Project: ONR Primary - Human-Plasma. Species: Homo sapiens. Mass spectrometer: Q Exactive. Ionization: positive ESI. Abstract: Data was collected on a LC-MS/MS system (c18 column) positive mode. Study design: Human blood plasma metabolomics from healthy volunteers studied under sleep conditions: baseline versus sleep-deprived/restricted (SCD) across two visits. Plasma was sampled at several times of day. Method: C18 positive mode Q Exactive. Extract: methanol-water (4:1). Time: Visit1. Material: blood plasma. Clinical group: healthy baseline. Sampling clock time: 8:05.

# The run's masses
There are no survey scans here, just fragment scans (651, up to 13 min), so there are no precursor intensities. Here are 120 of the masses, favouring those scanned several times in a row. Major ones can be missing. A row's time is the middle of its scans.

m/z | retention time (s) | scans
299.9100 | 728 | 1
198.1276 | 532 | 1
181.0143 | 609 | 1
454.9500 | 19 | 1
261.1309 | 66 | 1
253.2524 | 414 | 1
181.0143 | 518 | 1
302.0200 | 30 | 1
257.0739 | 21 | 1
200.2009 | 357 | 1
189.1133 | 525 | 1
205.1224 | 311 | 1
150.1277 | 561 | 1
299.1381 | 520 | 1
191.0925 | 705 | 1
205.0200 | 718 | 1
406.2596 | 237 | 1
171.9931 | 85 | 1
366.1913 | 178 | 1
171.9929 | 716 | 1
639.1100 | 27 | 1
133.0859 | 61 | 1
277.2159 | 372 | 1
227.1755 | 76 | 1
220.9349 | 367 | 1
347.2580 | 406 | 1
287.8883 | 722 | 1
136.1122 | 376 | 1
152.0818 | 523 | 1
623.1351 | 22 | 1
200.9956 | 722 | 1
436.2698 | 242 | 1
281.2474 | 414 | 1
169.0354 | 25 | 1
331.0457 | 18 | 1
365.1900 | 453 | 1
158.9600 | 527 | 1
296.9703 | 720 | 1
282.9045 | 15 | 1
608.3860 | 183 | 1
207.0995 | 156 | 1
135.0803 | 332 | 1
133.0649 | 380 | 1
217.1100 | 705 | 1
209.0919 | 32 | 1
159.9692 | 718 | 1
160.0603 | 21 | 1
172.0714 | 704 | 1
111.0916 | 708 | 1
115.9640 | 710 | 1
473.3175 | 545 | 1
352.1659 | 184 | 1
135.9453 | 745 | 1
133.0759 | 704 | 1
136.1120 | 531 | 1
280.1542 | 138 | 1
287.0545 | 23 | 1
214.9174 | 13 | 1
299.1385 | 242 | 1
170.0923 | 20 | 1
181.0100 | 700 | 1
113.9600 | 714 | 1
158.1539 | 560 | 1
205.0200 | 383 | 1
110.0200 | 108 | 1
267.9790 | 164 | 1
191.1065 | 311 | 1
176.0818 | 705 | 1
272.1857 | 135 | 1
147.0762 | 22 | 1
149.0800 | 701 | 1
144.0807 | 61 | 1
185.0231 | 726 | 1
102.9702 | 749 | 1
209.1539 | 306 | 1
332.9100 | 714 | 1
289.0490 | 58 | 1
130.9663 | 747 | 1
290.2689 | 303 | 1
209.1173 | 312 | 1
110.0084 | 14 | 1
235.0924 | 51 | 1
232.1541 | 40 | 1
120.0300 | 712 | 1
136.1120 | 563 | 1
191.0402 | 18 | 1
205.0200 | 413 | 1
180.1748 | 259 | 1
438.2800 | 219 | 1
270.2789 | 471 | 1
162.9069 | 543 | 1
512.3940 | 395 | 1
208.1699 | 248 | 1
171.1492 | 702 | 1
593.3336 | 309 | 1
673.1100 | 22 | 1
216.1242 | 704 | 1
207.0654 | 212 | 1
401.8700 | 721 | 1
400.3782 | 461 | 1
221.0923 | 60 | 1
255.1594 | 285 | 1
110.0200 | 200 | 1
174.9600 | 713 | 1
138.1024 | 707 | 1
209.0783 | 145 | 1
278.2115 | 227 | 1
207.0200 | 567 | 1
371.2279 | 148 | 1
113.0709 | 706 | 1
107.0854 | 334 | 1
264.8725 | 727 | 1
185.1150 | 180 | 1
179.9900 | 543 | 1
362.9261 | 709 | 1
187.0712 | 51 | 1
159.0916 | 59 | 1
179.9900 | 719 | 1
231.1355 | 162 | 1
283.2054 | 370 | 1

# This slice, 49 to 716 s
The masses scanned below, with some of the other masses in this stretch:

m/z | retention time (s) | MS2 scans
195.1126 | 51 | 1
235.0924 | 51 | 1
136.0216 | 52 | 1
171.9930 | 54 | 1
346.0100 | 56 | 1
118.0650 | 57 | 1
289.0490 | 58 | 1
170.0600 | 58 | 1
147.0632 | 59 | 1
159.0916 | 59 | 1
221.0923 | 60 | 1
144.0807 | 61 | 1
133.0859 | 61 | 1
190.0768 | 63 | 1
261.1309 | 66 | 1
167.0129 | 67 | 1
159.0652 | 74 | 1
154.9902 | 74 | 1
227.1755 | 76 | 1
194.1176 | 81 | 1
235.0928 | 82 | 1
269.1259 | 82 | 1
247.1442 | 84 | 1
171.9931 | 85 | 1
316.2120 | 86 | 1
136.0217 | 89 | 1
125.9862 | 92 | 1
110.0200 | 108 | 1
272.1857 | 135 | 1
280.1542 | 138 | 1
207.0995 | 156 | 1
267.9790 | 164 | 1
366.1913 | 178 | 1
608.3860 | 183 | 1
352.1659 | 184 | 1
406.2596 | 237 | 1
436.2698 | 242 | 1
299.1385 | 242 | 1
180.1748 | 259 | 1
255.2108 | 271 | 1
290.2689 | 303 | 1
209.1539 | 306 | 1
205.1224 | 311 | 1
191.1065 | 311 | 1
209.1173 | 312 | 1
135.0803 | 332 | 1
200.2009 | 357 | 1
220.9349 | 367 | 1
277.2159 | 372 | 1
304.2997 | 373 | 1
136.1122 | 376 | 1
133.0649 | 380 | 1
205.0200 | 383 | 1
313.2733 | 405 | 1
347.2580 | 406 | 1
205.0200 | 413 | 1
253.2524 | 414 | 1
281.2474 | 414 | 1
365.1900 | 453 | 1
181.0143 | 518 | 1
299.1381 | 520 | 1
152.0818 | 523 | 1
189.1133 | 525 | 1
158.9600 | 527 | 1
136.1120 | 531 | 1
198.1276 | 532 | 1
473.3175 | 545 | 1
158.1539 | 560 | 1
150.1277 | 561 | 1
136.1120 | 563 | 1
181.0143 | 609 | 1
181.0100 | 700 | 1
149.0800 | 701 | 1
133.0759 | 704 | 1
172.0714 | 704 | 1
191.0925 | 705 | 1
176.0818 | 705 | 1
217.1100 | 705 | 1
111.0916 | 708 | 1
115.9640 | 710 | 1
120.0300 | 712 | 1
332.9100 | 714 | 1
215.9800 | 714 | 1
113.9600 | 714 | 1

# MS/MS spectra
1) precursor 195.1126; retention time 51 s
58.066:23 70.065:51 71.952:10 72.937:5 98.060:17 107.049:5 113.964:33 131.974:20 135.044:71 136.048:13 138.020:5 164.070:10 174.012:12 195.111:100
Tentatively O=C1C2CCCN2C(=O)C2CCCN12 or a related isomer (C10H14N2O2, [M+H]+). Estimated probability 0.62. Class: Carboxylic acids and derivatives.
Peak formulas, by exact mass:
- m/z 195.111 C10H15N2O2+ (precursor)
- m/z 164.070 C9H10NO2+ (CH5N lost)
- m/z 135.044 C8H7O2+ (C2H8N2 lost)
- m/z 107.049 C7H7O+ (C3H8N2O lost)
- m/z 98.060 C5H8NO+ (C5H7NO lost)
- m/z 70.065 C4H8N+
- m/z 58.066 C3H8N+

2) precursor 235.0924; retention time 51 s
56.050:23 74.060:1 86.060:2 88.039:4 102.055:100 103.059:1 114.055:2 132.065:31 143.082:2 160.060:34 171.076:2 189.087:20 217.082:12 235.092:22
Likely Ethylenediaminetriacetic acid, O=C(O)CNCCN(CC(=O)O)CC(=O)O (C8H14N2O6, [M+H]+). Estimated probability 0.71. Class: Carboxylic acids and derivatives.
Peak formulas, by exact mass:
- m/z 235.092 C8H15N2O6+ (precursor)
- m/z 217.082 C8H13N2O5+ (H2O lost)
- m/z 189.087 C7H13N2O4+ (CH2O2 lost)
- m/z 160.060 C6H10NO4+ (piece *CCN(CC(=O)O)CC(=O)O)
- m/z 132.065 C5H10NO3+
- m/z 102.055 C4H8NO2+ (piece *CCNCC(=O)O)
- m/z 88.039 C3H6NO2+
- m/z 56.050 C3H6N+
Chance of each structure for C8H14N2O6 [M+H]+:
- Ethylenediaminetriacetic acid, O=C(O)CNCCN(CC(=O)O)CC(=O)O: 0.71
- something else: 0.29

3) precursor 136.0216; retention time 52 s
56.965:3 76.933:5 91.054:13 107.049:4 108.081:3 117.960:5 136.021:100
Likely inorganic or metal-containing ion. A better scan would help confirm this. Estimated probability 0.78.

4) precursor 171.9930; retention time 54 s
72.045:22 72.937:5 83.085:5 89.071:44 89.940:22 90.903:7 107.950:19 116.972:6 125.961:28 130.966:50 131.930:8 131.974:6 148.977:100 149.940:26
Likely inorganic or metal-containing ion. Estimated probability 0.80.

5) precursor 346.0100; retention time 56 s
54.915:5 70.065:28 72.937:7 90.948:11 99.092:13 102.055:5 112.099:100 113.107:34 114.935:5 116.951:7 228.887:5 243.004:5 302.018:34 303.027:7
Low-mass fragments fit 113.107 C6H13N2+, 102.055 C4H8NO2+, 99.092 C5H11N2+, 70.065 C4H8N+.

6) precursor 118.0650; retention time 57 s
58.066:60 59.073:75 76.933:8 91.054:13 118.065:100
The ion is C8H8N+.

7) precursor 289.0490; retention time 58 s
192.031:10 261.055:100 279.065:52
Tentative composition C18H9O4+. Estimated probability 0.73.
Peak formulas, by exact mass:
- m/z 261.055 C17H9O3+ (CO lost)

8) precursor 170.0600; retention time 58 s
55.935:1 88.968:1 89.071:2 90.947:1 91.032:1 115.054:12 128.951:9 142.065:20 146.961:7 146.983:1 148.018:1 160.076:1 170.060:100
[M+H-H2O]+ of C11H9NO2; best candidate, uncertain: Indoleacrylic acid, O=C(O)C=Cc1c[nH]c2ccccc12. Estimated probability 0.62.
Peak formulas, by exact mass:
- m/z 170.060 C11H8NO+ (precursor)
- m/z 142.065 C10H8N+ (CO lost)
- m/z 115.054 C9H7+ (C2HNO lost)
Chance of each structure for C11H9NO2 [M+H-H2O]+:
- Indoleacrylic acid, O=C(O)C=Cc1c[nH]c2ccccc12: 0.62
- 3-amino-2-naphthoic acid, Nc1cc2ccccc2cc1C(=O)O: 0.11
- something else: 0.27

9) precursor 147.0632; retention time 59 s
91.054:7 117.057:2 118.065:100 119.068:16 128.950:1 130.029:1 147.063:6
Unknown.

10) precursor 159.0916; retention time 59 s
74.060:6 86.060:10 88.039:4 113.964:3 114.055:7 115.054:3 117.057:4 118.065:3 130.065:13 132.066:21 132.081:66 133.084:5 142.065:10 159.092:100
C10H11N2+; most likely C10H10N2 as [M+H]+. No structure assigned. Estimated probability 0.73.
Peak formulas, by exact mass:
- m/z 159.092 C10H11N2+ (precursor)
- m/z 142.065 C10H8N+ (NH3 lost)
- m/z 132.081 C9H10N+ (HCN lost)
- m/z 130.065 C9H8N+ (CH3N lost)
- m/z 118.065 C8H8N+ (C2H3N lost)
- m/z 115.054 C9H7+ (CH4N2 lost)
Chance of each structure for C10H10N2 [M+H]+:
- 1,2,3,4-tetrahydropyrrolo[2,3-b]indole, c1ccc2c3c([nH]c2c1)NCC3: 0.07
- 3-(aziridin-2-yl)-1H-indole, c1ccc2c(C3CN3)c[nH]c2c1: 0.05
- 2-(1H-indol-3-yl)ethanimine, N=CCc1c[nH]c2ccccc12: 0.04
- something else: 0.84

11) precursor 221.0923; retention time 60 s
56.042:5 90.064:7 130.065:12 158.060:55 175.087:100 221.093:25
[M+H]+ of C11H12N2O3; best candidate, uncertain: Oxindolylalanine, NC(CC1C(=O)Nc2ccccc21)C(=O)O. Estimated probability 0.63.
Peak formulas, by exact mass:
- m/z 221.093 C11H13N2O3+ (precursor)
- m/z 175.087 C10H11N2O+ (CH2O2 lost)
- m/z 158.060 C10H8NO+ (CH5NO2 lost)
- m/z 130.065 C9H8N+ (C2H5NO3 lost)
Chance of each structure for C11H12N2O3 [M+H]+:
- Oxindolylalanine, NC(CC1C(=O)Nc2ccccc21)C(=O)O: 0.63
- O=C(O)C1CC2c3ccccc3NOC2N1: 0.04
- 2-(3-amino-2-oxo-3,4-dihydro-1H-quinolin-4-yl)acetic acid, NC1C(=O)Nc2ccccc2C1CC(=O)O: 0.04
- O=C(O)C1CC2(O)c3ccccc3NC2N1: 0.03
- something else: 0.26

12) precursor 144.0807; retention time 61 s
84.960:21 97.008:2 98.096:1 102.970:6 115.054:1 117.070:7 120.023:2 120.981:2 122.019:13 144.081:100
Tentative composition C10H10N+. Possibly formed in the source.

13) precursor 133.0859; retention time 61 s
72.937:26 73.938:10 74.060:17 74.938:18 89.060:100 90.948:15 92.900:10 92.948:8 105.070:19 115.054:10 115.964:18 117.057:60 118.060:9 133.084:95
C6H13O3+; most likely C6H12O3 as [M+H]+. No structure assigned.

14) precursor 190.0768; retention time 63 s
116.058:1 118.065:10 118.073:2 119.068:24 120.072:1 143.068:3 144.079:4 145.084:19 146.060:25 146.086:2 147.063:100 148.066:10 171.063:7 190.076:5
Likely siloxane background ion. Estimated probability 0.95.

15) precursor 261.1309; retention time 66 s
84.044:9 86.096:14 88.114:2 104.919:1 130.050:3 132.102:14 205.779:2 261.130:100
Low-mass fragments fit 132.102 C6H14NO2+, 86.096 C5H12N+, 84.044 C4H6NO+.

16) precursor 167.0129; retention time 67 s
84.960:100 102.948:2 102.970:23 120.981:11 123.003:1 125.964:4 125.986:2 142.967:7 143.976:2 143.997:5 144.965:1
Likely inorganic or metal-containing ion. Estimated probability 0.80.

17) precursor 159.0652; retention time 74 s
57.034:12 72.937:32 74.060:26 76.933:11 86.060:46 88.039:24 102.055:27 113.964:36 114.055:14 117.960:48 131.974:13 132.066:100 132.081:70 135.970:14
Tentative composition C7H11O4+. The call may need more than this one scan. Some main peaks are unassigned, so the spectrum may be mixed.

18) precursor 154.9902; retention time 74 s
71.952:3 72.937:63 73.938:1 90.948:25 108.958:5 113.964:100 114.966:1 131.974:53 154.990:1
Likely inorganic or metal-containing ion. Estimated probability 0.80.

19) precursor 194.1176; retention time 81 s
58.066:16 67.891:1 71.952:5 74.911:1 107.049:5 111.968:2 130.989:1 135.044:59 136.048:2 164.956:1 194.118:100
Tentatively (4-carboxyphenyl)methyl-trimethylazanium, C[N+](C)(C)Cc1ccc(C(=O)O)cc1 or a related isomer (C11H16NO2, [M]+). Estimated probability 0.52.
Peak formulas, by exact mass:
- m/z 194.118 C11H16NO2+ (precursor)
- m/z 135.044 C8H7O2+ (C3H9N lost)
- m/z 107.049 C7H7O+ (C4H9NO lost)
- m/z 58.066 C3H8N+
Chance of each structure for C11H16NO2 [M]+:
- (4-carboxyphenyl)methyl-trimethylazanium, C[N+](C)(C)Cc1ccc(C(=O)O)cc1: 0.39
- (3-carboxyphenyl)methyl-trimethylazanium, C[N+](C)(C)Cc1cccc(C(=O)O)c1: 0.06
- something else: 0.55

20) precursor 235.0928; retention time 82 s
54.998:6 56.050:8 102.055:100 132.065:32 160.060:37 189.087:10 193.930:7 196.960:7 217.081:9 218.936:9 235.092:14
[M+H]+ of C8H14N2O6; best candidate, uncertain: Ethylenediaminetriacetic acid, O=C(O)CNCCN(CC(=O)O)CC(=O)O. Estimated probability 0.70. Class: Carboxylic acids and derivatives.
Peak formulas, by exact mass:
- m/z 235.092 C8H15N2O6+ (precursor)
- m/z 217.081 C8H13N2O5+ (H2O lost)
- m/z 189.087 C7H13N2O4+ (CH2O2 lost)
- m/z 160.060 C6H10NO4+ (C2H5NO2 lost)
- m/z 132.065 C5H10NO3+
- m/z 102.055 C4H8NO2+
- m/z 56.050 C3H6N+
Chance of each structure for C8H14N2O6 [M+H]+:
- Ethylenediaminetriacetic acid, O=C(O)CNCCN(CC(=O)O)CC(=O)O: 0.70
- something else: 0.30

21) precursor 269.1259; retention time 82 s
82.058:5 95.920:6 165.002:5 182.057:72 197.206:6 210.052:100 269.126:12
C14H18N2NaO2+; most likely C14H18N2O2 as [M+Na]+. No structure assigned. Estimated probability 0.72.
Peak formulas, by exact mass:
- m/z 269.126 C14H18N2NaO2+ (precursor)
- m/z 210.052 C11H9NNaO2+ (C3H9N lost)
- m/z 182.057 C10H9NNaO+ (C4H9NO lost)

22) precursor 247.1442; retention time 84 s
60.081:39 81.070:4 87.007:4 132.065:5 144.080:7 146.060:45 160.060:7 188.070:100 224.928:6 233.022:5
Comes out with scan 21, and the two masses fit one molecule, C14H18N2O2, as [M+Na]+ there and [M+H]+ here. Going by this scan only: Likely Hypaphorine, C[N+](C)(C)C(Cc1c[nH]c2ccccc12)C(=O)O (C14H19N2O2, [M]+). Estimated probability 0.89. Class: Carboxylic acids and derivatives.
Peak formulas, by exact mass:
- m/z 188.070 C11H10NO2+ (piece *C(Cc1c[nH]c2ccccc12)C(=O)O)
- m/z 146.060 C9H8NO+
- m/z 144.080 C10H10N+
- m/z 60.081 C3H10N+ protonated trimethylamine
Chance of each structure for C14H19N2O2 [M]+:
- Hypaphorine, C[N+](C)(C)C(Cc1c[nH]c2ccccc12)C(=O)O: 0.89
- something else: 0.11

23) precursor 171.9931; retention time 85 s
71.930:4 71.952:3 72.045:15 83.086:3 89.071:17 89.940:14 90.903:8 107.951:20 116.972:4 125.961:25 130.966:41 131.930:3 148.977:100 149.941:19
Likely inorganic or metal-containing ion. Estimated probability 0.80.

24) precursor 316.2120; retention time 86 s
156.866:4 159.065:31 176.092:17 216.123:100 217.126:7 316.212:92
C16H30NO5+; most likely C16H29NO5 as [M+H]+. No structure assigned. Estimated probability 0.85.
Peak formulas, by exact mass:
- m/z 316.212 C16H30NO5+ (precursor)
- m/z 216.123 C10H18NO4+
- m/z 176.092 C7H14NO4+
- m/z 159.065 C7H11O4+
Chance of each structure for C16H29NO5 [M+H]+:
- COC(=O)CCC(=O)OCCN1C(C)(C)CC(O)CC1(C)C: 0.28
- COC(=O)CCC(=O)OCCN1C(C)(C)CCC(O)C1(C)C: 0.04
- C=C(CC(=O)OC)OOCCN1C(C)(C)CC(O)CC1(C)C: 0.04
- something else: 0.64

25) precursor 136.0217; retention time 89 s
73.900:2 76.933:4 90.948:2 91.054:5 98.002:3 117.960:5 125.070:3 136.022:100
Tentative composition C7H6NS+. A better scan would help confirm this.

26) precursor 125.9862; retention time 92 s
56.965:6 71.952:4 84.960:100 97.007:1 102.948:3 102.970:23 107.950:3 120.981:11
Likely calcium adduct ion: CaC3H4NO2+. Estimated probability 0.65.

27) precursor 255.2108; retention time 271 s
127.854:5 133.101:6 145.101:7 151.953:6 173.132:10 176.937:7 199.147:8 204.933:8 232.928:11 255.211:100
The ion is C19H27+. A better scan would help confirm this.

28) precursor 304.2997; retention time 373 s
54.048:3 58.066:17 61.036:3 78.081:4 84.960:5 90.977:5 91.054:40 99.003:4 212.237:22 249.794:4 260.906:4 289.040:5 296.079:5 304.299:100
Benzododecinium, CCCCCCCCCCCC[N+](C)(C)Cc1ccccc1 or a close isomer (C21H38N, [M]+). Estimated probability 0.92. Class: Benzene and substituted derivatives. A better scan would help confirm this.
Peak formulas, by exact mass:
- m/z 304.299 C21H38N+ (precursor)
- m/z 212.237 C14H30N+ (C7H8 lost)
- m/z 91.054 C7H7+
- m/z 58.066 C3H8N+

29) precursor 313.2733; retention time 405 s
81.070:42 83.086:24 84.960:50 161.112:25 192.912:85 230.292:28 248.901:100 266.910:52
C19H37O3+; most likely C19H36O3 as [M+H]+. No structure assigned. Some main peaks are unassigned, so the spectrum may be mixed.

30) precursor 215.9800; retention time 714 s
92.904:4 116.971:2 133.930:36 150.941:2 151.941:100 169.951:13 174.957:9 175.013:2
Likely inorganic or metal-containing ion. Estimated probability 0.80.

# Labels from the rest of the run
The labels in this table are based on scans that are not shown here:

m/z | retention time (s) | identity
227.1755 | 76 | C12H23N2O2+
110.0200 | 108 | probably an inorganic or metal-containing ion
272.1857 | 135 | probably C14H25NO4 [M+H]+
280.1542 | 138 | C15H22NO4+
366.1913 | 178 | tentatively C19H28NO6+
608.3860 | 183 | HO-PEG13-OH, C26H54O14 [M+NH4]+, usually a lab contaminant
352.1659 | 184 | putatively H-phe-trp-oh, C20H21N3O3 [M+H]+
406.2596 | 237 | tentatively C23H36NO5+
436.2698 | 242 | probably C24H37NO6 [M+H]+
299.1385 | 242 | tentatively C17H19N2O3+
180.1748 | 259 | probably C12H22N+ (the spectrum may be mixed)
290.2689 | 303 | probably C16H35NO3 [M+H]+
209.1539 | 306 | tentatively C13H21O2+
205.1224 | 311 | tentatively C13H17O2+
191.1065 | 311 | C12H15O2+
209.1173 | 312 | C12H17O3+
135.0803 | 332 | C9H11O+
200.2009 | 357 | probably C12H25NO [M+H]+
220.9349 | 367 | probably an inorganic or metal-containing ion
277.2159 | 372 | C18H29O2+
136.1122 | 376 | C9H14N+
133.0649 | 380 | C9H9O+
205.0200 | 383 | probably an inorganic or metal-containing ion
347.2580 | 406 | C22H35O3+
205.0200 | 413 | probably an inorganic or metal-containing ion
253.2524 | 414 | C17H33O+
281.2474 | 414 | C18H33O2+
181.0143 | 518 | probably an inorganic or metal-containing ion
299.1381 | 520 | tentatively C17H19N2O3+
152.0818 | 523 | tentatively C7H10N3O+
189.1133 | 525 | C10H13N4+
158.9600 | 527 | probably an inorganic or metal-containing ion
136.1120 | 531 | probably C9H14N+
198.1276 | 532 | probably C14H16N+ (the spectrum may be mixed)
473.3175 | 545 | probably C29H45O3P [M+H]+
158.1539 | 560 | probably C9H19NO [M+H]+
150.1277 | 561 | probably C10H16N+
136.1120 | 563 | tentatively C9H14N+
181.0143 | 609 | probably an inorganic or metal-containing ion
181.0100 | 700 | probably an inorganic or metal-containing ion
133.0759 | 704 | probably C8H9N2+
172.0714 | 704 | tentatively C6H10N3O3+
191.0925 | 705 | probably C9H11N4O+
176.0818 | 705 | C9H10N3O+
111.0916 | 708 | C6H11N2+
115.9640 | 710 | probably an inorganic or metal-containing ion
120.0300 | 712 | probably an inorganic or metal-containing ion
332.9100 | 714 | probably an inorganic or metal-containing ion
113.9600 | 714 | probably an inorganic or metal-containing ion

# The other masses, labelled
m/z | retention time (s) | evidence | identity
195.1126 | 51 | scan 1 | tentatively O=C1C2CCCN2C(=O)C2CCCN12 or an isomer, C10H14N2O2 [M+H]+
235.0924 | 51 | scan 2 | likely Ethylenediaminetriacetic acid, C8H14N2O6 [M+H]+
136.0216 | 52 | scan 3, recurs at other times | probably an inorganic or metal-containing ion (perhaps background, or a peak's tail)
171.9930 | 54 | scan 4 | probably an inorganic or metal-containing ion
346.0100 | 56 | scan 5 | unassigned
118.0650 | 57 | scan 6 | probably C8H8N+
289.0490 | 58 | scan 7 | tentatively C18H9O4+
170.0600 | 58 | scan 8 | tentatively Indoleacrylic acid, C11H9NO2 [M+H-H2O]+
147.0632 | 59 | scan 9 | unassigned
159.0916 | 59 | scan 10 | probably C10H10N2 [M+H]+
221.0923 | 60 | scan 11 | tentatively Oxindolylalanine, C11H12N2O3 [M+H]+
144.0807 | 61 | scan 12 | tentatively C10H10N+
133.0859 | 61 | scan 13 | probably C6H12O3 [M+H]+
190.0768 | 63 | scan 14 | probably a siloxane background ion
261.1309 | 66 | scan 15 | unassigned
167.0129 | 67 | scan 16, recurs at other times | probably an inorganic or metal-containing ion (perhaps background, or a peak's tail)
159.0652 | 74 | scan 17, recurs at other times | tentatively C7H11O4+ (the spectrum may be mixed) (perhaps background, or a peak's tail)
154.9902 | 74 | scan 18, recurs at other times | probably an inorganic or metal-containing ion (perhaps background, or a peak's tail)
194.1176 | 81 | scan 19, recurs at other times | tentatively (4-carboxyphenyl)methyl-trimethylazanium or an isomer, C11H16NO2 [M]+, usually a lab contaminant (perhaps background, or a peak's tail)
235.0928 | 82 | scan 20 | tentatively Ethylenediaminetriacetic acid, C8H14N2O6 [M+H]+
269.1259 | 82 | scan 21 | probably C14H18N2O2 [M+Na]+
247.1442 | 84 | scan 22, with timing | likely Hypaphorine, C14H19N2O2 [M]+, though it may just be [M+H]+ of the molecule that gives 269.1259 (C14H18N2O2)
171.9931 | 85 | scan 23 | probably an inorganic or metal-containing ion
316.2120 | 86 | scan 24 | probably C16H29NO5 [M+H]+
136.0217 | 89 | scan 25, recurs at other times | tentatively C7H6NS+ (perhaps background, or a peak's tail)
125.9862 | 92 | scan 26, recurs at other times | probably a calcium adduct ion (perhaps background, or a peak's tail)
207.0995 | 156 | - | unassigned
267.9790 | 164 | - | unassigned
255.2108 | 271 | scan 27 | probably C19H27+
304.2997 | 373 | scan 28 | likely Benzododecinium or an isomer, C21H38N [M]+, usually a lab contaminant
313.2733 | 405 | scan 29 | probably C19H36O3 [M+H]+ (the spectrum may be mixed)
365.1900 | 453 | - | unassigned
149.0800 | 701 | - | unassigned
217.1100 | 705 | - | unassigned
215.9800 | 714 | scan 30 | probably an inorganic or metal-containing ion